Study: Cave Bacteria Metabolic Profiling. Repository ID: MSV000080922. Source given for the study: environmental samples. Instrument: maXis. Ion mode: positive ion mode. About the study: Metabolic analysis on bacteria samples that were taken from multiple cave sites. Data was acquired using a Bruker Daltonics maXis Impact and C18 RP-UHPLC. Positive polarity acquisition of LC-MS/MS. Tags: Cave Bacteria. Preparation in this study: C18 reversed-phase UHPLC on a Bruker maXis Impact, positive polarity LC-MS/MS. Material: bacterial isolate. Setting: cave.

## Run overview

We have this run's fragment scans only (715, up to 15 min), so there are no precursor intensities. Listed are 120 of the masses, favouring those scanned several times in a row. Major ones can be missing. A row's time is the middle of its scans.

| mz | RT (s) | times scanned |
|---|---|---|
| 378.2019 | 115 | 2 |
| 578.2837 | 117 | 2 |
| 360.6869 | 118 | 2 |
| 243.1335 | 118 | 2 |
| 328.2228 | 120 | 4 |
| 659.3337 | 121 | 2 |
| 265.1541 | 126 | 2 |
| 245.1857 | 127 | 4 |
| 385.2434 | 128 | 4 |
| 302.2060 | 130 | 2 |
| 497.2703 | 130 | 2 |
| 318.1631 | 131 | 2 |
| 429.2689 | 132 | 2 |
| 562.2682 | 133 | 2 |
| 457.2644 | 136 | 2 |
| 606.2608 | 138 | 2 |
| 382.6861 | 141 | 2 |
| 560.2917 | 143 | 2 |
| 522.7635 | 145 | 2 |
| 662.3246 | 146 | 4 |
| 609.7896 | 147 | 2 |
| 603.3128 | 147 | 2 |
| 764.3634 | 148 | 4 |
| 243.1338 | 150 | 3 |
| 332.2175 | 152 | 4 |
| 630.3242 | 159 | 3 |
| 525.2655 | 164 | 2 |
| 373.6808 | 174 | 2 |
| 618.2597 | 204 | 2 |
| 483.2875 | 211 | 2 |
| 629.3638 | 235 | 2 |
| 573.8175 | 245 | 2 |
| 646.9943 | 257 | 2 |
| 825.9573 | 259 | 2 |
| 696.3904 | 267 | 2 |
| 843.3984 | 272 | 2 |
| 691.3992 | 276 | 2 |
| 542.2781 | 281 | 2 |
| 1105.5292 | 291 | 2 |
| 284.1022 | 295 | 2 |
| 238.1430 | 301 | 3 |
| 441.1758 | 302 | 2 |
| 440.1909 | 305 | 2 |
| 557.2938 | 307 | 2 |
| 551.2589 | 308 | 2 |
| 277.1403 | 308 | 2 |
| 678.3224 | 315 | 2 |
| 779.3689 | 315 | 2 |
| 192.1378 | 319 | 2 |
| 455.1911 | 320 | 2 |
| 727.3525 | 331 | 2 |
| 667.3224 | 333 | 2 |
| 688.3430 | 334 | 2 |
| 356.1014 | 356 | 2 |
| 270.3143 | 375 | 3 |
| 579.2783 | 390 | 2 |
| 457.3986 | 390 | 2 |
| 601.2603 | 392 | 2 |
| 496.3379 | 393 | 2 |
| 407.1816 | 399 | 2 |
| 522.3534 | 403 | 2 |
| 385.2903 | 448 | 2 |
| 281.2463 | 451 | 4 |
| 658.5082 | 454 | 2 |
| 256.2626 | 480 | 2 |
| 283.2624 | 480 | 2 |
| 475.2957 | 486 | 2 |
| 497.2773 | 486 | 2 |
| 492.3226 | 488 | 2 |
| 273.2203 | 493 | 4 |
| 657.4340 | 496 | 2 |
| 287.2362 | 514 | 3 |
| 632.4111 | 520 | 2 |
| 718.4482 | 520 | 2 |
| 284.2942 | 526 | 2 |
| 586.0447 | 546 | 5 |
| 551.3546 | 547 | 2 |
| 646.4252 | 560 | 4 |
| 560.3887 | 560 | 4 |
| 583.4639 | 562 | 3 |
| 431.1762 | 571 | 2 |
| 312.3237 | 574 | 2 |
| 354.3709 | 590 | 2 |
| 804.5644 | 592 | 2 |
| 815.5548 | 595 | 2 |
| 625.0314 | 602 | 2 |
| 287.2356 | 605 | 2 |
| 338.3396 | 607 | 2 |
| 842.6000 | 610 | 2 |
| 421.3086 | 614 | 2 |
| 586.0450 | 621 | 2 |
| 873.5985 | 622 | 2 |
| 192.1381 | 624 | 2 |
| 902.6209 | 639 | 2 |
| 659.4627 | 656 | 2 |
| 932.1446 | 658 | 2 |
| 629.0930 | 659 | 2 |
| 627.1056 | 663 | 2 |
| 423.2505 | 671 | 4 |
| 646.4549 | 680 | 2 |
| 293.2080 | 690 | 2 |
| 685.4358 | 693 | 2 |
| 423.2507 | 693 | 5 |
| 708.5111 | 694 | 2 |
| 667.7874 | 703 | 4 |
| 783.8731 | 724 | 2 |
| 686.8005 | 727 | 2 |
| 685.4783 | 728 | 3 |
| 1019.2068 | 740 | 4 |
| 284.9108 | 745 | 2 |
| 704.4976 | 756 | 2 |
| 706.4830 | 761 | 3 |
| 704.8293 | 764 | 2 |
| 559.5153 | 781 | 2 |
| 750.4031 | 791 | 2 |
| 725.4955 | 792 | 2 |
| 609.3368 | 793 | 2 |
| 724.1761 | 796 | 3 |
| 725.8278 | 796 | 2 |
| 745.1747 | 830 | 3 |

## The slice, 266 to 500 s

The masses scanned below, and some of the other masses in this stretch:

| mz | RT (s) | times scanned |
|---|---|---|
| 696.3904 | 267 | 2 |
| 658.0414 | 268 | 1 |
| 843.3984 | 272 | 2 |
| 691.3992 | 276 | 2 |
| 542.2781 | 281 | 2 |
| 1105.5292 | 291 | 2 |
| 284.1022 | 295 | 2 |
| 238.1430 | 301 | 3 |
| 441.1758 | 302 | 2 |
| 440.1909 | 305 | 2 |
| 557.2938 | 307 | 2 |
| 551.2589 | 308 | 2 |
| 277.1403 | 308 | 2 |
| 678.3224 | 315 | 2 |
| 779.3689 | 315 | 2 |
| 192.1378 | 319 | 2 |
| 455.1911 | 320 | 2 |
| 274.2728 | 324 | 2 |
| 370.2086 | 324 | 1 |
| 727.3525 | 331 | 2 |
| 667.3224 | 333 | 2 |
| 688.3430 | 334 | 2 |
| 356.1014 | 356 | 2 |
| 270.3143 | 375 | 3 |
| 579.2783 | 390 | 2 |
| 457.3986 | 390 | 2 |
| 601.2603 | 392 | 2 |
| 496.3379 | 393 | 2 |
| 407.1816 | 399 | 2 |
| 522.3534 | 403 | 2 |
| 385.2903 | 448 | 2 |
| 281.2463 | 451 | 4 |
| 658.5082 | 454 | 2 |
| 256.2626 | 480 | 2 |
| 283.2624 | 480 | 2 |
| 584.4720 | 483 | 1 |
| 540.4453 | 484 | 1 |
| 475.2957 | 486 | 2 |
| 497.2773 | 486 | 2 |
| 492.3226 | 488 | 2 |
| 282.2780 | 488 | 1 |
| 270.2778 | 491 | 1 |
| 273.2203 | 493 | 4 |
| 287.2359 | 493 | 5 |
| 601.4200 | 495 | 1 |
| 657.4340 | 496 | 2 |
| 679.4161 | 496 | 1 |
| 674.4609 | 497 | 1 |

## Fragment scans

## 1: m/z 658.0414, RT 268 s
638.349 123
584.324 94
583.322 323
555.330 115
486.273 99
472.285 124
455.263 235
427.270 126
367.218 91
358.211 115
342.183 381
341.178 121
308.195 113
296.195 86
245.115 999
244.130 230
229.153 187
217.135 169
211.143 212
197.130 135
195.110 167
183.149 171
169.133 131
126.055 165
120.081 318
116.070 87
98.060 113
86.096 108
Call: By mass alone: 116.070 C5H10NO2+, 86.096 C5H12N+.

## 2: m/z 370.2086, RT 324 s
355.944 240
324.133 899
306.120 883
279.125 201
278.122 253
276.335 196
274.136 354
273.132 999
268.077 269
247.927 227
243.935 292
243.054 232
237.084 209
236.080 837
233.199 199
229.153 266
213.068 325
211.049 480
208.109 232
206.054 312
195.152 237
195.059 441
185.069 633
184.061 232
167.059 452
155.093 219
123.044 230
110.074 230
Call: Unknown.

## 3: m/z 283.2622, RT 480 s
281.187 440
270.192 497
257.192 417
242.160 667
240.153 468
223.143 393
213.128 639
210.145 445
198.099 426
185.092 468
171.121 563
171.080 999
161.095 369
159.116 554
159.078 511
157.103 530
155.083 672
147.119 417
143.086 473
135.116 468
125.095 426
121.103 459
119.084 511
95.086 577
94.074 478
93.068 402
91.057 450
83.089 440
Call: Best ion formula, uncertain: C18H35O2+. This scan alone may not settle the call. Much of the strong signal is not assigned to this ion.

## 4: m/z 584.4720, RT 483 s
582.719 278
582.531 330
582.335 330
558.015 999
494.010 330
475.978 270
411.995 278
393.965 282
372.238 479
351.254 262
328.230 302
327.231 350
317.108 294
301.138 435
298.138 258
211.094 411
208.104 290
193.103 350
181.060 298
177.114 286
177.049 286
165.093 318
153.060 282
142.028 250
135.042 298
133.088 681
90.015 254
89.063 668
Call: Best ion formula, uncertain: C30H66NO9+. This scan alone may not settle the call.

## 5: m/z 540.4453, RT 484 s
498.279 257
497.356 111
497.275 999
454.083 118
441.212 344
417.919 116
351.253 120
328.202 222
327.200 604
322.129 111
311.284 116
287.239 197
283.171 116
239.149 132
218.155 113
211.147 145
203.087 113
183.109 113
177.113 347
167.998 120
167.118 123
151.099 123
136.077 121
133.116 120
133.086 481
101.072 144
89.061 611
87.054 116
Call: Best ion formula, uncertain: C28H62NO8+. Much of the strong signal is not assigned to this ion.

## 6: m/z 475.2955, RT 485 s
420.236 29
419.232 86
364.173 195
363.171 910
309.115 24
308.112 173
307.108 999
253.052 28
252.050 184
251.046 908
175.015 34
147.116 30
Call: Tentatively bis(2,4-ditert-butylphenyl) hydrogen phosphate, CC(C)(C)c1ccc(OP(=O)(O)Oc2ccc(C(C)(C)C)cc2C(C)(C)C)c(C(C)(C)C)c1 (C28H43O4P, [M+H]+). Confidence 0.57.
Assigned peaks:
- 419.232 = C24H36O4P+ loss of C4H8
- 363.171 = C20H28O4P+
- 307.108 = C16H20O4P+
Structure candidates for C28H43O4P [M+H]+, most likely first:
- 0.57 bis(2,4-ditert-butylphenyl) hydrogen phosphate, CC(C)(C)c1ccc(OP(=O)(O)Oc2ccc(C(C)(C)C)cc2C(C)(C)C)c(C(C)(C)C)c1
- 0.43 other

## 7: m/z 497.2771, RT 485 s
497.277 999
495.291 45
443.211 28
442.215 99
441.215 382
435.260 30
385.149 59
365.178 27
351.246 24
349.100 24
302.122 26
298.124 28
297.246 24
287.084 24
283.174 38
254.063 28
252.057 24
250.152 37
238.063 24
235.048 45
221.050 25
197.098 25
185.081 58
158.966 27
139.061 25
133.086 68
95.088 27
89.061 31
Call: Comes out with scan 6, and together they fit one molecule, C28H43O4P, as [M+H]+ there and [M+Na]+ here. Tentatively bis(2,4-ditert-butylphenyl) hydrogen phosphate, CC(C)(C)c1ccc(OP(=O)(O)Oc2ccc(C(C)(C)C)cc2C(C)(C)C)c(C(C)(C)C)c1 (C28H43O4P, [M+Na]+). This ion alone may not settle the call. Confidence 0.54.
Assigned peaks:
- 497.277 = C28H43NaO4P+ precursor
- 441.215 = C24H35NaO4P+ loss of C4H8
- 235.048 = C10H13NaO3P+
- 197.098 = C14H13O+

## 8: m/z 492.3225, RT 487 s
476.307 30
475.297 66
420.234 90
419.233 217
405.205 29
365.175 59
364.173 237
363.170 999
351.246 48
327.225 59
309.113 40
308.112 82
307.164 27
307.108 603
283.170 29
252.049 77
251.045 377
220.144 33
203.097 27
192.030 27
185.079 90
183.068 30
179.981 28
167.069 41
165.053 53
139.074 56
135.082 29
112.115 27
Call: Appears at about the same time as scan 6, and the two masses fit one molecule, C28H43O4P, as [M+H]+ there and [M+NH4]+ here. Tentatively bis(2,4-ditert-butylphenyl) hydrogen phosphate, CC(C)(C)c1ccc(OP(=O)(O)Oc2ccc(C(C)(C)C)cc2C(C)(C)C)c(C(C)(C)C)c1 (C28H43O4P, [M+NH4]+). Confidence 0.60. Class: Organic phosphoric acids and derivatives.
Assigned peaks:
- 475.297 = C28H44O4P+ loss of NH3
- 419.233 = C24H36O4P+ loss of C4H11N
- 363.170 = C20H28O4P+
- 307.108 = C16H20O4P+
- 251.045 = C12H12O4P+
Structure candidates for C28H43O4P [M+NH4]+, most likely first:
- 0.60 bis(2,4-ditert-butylphenyl) hydrogen phosphate, CC(C)(C)c1ccc(OP(=O)(O)Oc2ccc(C(C)(C)C)cc2C(C)(C)C)c(C(C)(C)C)c1
- 0.04 bis(2,6-ditert-butylphenyl) hydrogen phosphate, CC(C)(C)c1cccc(C(C)(C)C)c1OP(=O)(O)Oc1c(C(C)(C)C)cccc1C(C)(C)C
- 0.03 bis(3,5-ditert-butylphenyl) hydrogen phosphate, CC(C)(C)c1cc(OP(=O)(O)Oc2cc(C(C)(C)C)cc(C(C)(C)C)c2)cc(C(C)(C)C)c1
- 0.33 other

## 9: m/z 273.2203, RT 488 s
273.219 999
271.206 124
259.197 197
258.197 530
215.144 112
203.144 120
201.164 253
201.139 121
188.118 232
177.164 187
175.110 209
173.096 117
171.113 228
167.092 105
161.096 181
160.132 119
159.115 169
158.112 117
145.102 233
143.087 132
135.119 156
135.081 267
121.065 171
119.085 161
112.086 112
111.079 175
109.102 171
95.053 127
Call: Best ion formula, uncertain: C19H29O+. Confidence 0.87.
Assigned peaks:
- 273.219 = C19H29O+ precursor
- 215.144 = C15H19O+ loss of C4H10
- 203.144 = C14H19O+ loss of C5H10
- 201.164 = C15H21+ loss of C4H8O
- 177.164 = C13H21+ loss of C6H8O
- 175.110 = C12H15O+ loss of C7H14
- 173.096 = C12H13O+
- 161.096 = C11H13O+
- 145.102 = C11H13+
- 143.087 = C11H11+
- 135.081 = C9H11O+
- 121.065 = C8H9O+
- 119.085 = C9H11+
- 111.079 = C7H11O+
- 109.102 = C8H13+

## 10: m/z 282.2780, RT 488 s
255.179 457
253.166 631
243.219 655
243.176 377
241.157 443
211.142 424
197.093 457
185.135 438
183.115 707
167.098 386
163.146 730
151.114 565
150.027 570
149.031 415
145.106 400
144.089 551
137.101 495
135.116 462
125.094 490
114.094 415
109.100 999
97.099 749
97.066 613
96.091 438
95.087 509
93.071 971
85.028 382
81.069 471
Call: Best ion formula, uncertain: C18H36NO+. Much of the strong signal is not assigned to this ion.

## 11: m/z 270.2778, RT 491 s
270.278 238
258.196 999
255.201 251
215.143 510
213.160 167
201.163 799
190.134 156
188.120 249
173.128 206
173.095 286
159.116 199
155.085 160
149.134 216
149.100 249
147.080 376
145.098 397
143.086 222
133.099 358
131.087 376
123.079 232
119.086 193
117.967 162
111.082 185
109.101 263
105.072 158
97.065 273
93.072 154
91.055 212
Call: Best ion formula, uncertain: C17H36NO+. This scan alone may not settle the call. Much of the strong signal is not assigned to this ion.

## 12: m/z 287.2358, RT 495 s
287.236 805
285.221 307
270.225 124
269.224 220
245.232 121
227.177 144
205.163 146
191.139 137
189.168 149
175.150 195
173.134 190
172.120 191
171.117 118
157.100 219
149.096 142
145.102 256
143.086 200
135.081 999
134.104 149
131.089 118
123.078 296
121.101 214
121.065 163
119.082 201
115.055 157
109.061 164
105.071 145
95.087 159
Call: Best ion formula, uncertain: C20H31O+. Confidence 0.87.
Assigned peaks:
- 287.236 = C20H31O+ precursor
- 269.224 = C20H29+ loss of H2O
- 175.150 = C13H19+
- 173.134 = C13H17+
- 171.117 = C13H15+
- 157.100 = C12H13+
- 149.096 = C10H13O+
- 145.102 = C11H13+
- 143.086 = C11H11+
- 135.081 = C9H11O+
- 121.101 = C9H13+
- 121.065 = C8H9O+
- 115.055 = C9H7+
- 105.071 = C8H9+
- 95.087 = C7H11+

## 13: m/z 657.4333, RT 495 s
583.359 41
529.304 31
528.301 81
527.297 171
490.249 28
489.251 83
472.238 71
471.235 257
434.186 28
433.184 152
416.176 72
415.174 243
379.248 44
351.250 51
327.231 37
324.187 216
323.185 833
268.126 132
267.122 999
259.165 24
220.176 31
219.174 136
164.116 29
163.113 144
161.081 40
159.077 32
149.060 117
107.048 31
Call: Tentatively CC(C)(C)c1cc(CCC(=O)OCC(CO)(CO)COC(=O)CCc2cc(C(C)(C)C)c(O)c(C(C)(C)C)c2)cc(C(C)(C)C)c1O (C39H60O8, [M+H]+). Confidence 0.64.
Assigned peaks:
- 583.359 = C35H51O7+ loss of C4H10O
- 527.297 = C31H43O7+
- 489.251 = C27H37O8+
- 471.235 = C27H35O7+
- 433.184 = C23H29O8+
- 415.174 = C23H27O7+
- 379.248 = C22H35O5+
- 351.250 = C21H35O4+
- 323.185 = C18H27O5+
- 267.122 = C14H19O5+
- 219.174 = C15H23O+
- 163.113 = C11H15O+
- 149.060 = C9H9O2+
Structure candidates for C39H60O8 [M+H]+, most likely first:
- 0.64 CC(C)(C)c1cc(CCC(=O)OCC(CO)(CO)COC(=O)CCc2cc(C(C)(C)C)c(O)c(C(C)(C)C)c2)cc(C(C)(C)C)c1O
- 0.07 CC(C)(C)c1cc(CCC(=O)OCC(C)(COC(=O)CCc2cc(C(C)(C)C)c(O)c(C(C)(C)C)c2)C(O)O)cc(C(C)(C)C)c1O
- 0.29 other

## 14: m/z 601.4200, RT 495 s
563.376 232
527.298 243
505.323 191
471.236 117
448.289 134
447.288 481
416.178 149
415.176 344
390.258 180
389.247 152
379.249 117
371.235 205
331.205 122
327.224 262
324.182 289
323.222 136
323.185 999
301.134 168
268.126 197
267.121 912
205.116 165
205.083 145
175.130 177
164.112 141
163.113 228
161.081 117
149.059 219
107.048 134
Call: Unassigned.

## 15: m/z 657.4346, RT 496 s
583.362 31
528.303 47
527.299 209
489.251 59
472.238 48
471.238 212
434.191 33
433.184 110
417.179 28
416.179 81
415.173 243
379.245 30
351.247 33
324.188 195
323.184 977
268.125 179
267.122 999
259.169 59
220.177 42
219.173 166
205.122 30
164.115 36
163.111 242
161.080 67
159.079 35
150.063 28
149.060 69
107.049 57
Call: Tentatively CC(C)(C)c1cc(CCC(=O)OCC(CO)(CO)COC(=O)CCc2cc(C(C)(C)C)c(O)c(C(C)(C)C)c2)cc(C(C)(C)C)c1O (C39H60O8, [M+H]+). Confidence 0.65. Class: Benzene and substituted derivatives.
Assigned peaks:
- 527.299 = C31H43O7+
- 489.251 = C27H37O8+
- 471.238 = C27H35O7+
- 433.184 = C23H29O8+
- 415.173 = C23H27O7+
- 323.184 = C18H27O5+
- 267.122 = C14H19O5+
- 259.169 = C17H23O2+
- 219.173 = C15H23O+
- 163.111 = C11H15O+
- 161.080 = C7H13O4+
- 149.060 = C9H9O2+
- 107.049 = C7H7O+
Structure candidates for C39H60O8 [M+H]+, most likely first:
- 0.65 CC(C)(C)c1cc(CCC(=O)OCC(CO)(CO)COC(=O)CCc2cc(C(C)(C)C)c(O)c(C(C)(C)C)c2)cc(C(C)(C)C)c1O
- 0.07 CC(C)(C)c1cc(CCC(=O)OCC(C)(COC(=O)CCc2cc(C(C)(C)C)c(O)c(C(C)(C)C)c2)C(O)O)cc(C(C)(C)C)c1O
- 0.28 other

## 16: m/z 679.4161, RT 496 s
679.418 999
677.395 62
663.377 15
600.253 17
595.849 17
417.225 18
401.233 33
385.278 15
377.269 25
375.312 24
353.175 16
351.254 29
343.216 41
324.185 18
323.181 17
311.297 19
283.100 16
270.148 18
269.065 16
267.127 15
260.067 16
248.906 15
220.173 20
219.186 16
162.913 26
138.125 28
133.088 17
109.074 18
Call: Elutes with scan 13, and together they fit one molecule, C39H60O8, as [M+H]+ there and [M+Na]+ here. So this ion is probably C39H60NaO8+.

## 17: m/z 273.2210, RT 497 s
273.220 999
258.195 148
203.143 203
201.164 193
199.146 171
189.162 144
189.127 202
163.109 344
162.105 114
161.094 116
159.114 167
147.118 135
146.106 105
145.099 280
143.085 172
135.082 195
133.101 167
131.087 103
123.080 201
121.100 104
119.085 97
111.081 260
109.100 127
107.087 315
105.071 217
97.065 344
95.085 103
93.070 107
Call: Composition C19H29O+; not identified further. This scan alone may not settle the call. Confidence 0.95.
Assigned peaks:
- 273.220 = C19H29O+ precursor
- 203.143 = C14H19O+ loss of C5H10
- 201.164 = C15H21+ loss of C4H8O
- 199.146 = C15H19+ loss of C4H10O
- 189.162 = C14H21+ loss of C5H8O
- 189.127 = C13H17O+ loss of C6H12
- 147.118 = C11H15+
- 143.085 = C11H11+
- 135.082 = C9H11O+
- 133.101 = C10H13+
- 131.087 = C10H11+
- 123.080 = C8H11O+
- 121.100 = C9H13+
- 119.085 = C9H11+
- 111.081 = C7H11O+
- 109.100 = C8H13+
- 107.087 = C8H11+
- 105.071 = C8H9+
- 97.065 = C6H9O+
- 95.085 = C7H11+
- 93.070 = C7H9+

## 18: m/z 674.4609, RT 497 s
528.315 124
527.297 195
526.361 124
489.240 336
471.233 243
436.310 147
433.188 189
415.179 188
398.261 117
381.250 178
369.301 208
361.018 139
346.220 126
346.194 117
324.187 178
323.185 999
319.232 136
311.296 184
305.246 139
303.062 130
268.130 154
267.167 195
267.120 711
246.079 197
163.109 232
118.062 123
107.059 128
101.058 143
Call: Appears at about the same time as scan 13, and together they fit one molecule, C39H60O8, as [M+H]+ there and [M+NH4]+ here. [M+NH4]+ of C39H60O8, probably CC(C)(C)c1cc(CCC(=O)OCC(CO)(CO)COC(=O)CCc2cc(C(C)(C)C)c(O)c(C(C)(C)C)c2)cc(C(C)(C)C)c1O. This scan alone may not settle the call. Confidence 0.72.
Assigned peaks:
- 436.310 = C25H42NO5+
- 433.188 = C23H29O8+
- 381.250 = C18H37O8+
- 369.301 = C22H41O4+
- 323.185 = C18H27O5+
- 311.296 = C20H39O2+
- 305.246 = C20H33O2+
- 303.062 = C19H11O4+
- 267.120 = C21H15+
- 246.079 = C13H12NO4+
- 101.058 = C5H9O2+
Structure candidates for C39H60O8 [M+NH4]+, most likely first:
- 0.72 CC(C)(C)c1cc(CCC(=O)OCC(CO)(CO)COC(=O)CCc2cc(C(C)(C)C)c(O)c(C(C)(C)C)c2)cc(C(C)(C)C)c1O
- 0.28 other

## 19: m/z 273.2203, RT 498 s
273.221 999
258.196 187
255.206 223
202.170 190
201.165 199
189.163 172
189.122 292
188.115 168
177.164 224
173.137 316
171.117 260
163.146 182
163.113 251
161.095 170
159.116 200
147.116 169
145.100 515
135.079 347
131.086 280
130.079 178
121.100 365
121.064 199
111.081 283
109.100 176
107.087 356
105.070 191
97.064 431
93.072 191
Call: Likely formula C19H28O ([M+H]+, ion C19H29O+). Confidence 0.72.
Assigned peaks:
- 273.221 = C19H29O+ precursor
- 201.165 = C15H21+ loss of C4H8O
- 189.163 = C14H21+ loss of C5H8O
- 177.164 = C13H21+ loss of C6H8O
- 171.117 = C13H15+
- 163.146 = C12H19+
- 163.113 = C11H15O+
- 161.095 = C11H13O+
- 159.116 = C12H15+
- 147.116 = C11H15+
- 145.100 = C11H13+
- 131.086 = C10H11+
- 121.100 = C9H13+
- 121.064 = C8H9O+
- 111.081 = C7H11O+
- 109.100 = C8H13+
- 107.087 = C8H11+
- 105.070 = C8H9+
- 97.064 = C6H9O+
- 93.072 = C7H9+

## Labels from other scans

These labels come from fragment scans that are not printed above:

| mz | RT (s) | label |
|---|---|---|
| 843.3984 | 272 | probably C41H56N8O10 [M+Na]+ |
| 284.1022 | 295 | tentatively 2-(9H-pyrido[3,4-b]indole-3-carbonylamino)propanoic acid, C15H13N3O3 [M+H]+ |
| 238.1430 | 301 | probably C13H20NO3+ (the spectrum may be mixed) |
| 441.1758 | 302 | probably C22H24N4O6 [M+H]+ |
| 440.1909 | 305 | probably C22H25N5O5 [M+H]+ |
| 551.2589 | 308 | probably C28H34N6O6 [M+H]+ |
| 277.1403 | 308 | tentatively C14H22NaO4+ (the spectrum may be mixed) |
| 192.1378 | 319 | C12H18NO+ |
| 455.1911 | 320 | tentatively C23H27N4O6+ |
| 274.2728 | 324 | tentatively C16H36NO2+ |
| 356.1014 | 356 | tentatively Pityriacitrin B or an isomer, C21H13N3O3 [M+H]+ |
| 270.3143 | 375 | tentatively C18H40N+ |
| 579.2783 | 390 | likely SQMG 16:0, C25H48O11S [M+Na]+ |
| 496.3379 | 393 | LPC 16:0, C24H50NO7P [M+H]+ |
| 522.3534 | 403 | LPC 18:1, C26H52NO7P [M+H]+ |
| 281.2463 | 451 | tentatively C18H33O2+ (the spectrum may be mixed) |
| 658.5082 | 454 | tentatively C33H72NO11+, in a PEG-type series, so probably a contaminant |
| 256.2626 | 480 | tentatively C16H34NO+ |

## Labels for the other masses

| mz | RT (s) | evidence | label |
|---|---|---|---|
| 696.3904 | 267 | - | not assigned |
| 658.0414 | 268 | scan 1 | not assigned |
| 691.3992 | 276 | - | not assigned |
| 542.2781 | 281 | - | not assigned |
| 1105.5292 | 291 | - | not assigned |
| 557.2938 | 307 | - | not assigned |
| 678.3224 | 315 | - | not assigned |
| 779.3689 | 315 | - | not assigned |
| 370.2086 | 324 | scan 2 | not assigned |
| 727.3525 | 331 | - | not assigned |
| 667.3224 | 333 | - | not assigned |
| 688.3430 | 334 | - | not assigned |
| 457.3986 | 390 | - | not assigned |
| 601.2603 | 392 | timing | probably [M+2Na-H]+ of the molecule that gives 579.2783 (likely SQMG 16:0) |
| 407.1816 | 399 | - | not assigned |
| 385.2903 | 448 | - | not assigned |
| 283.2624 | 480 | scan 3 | tentatively C18H35O2+ (the spectrum may be mixed) |
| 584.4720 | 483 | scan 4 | tentatively C30H66NO9+ |
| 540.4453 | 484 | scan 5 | tentatively C28H62NO8+ (the spectrum may be mixed) |
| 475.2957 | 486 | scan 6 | tentatively bis(2,4-ditert-butylphenyl) hydrogen phosphate, C28H43O4P [M+H]+, usually a lab contaminant |
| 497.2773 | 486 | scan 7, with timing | probably [M+Na]+ of the molecule that gives 475.2957 (C28H43O4P), usually a lab contaminant |
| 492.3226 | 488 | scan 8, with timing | probably [M+NH4]+ of the molecule that gives 475.2957 (C28H43O4P), usually a lab contaminant |
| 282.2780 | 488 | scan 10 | tentatively C18H36NO+ (the spectrum may be mixed) |
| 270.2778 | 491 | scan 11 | tentatively C17H36NO+ (the spectrum may be mixed) |
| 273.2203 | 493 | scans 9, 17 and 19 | probably C19H28O [M+H]+ |
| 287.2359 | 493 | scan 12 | tentatively C20H31O+ |
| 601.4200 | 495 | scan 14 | not assigned |
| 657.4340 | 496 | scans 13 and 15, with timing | probably [M+H]+ of the molecule that gives 674.4609 (C39H60O8), usually a lab contaminant |
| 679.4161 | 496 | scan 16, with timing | probably [M+Na]+ of the molecule that gives 674.4609 (C39H60O8), usually a lab contaminant |
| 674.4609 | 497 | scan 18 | likely CC(C)(C)c1cc(CCC(=O)OCC(CO)(CO)COC(=O)CCc2cc(C(C)(C)C)c(O)c(C(C)(C)C)c2)cc(C(C)(C)C)c1O, C39H60O8 [M+NH4]+, usually a lab contaminant |

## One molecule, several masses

- At 390 s, 2 masses probably come from one molecule, likely SQMG 16:0 (C25H48O11S): 579.2783 [M+Na]+ and 601.2603 [M+2Na-H]+.
- At 486 s, 3 masses probably come from one molecule, tentatively bis(2,4-ditert-butylphenyl) hydrogen phosphate (C28H43O4P), usually a lab contaminant: 475.2957 [M+H]+, 497.2773 [M+Na]+ and 492.3226 [M+NH4]+.
- At 497 s, 3 masses probably come from one molecule, likely CC(C)(C)c1cc(CCC(=O)OCC(CO)(CO)COC(=O)CCc2cc(C(C)(C)C)c(O)c(C(C)(C)C)c2)cc(C(C)(C)C)c1O (C39H60O8), usually a lab contaminant: 674.4609 [M+NH4]+, 657.4340 [M+H]+ and 679.4161 [M+Na]+.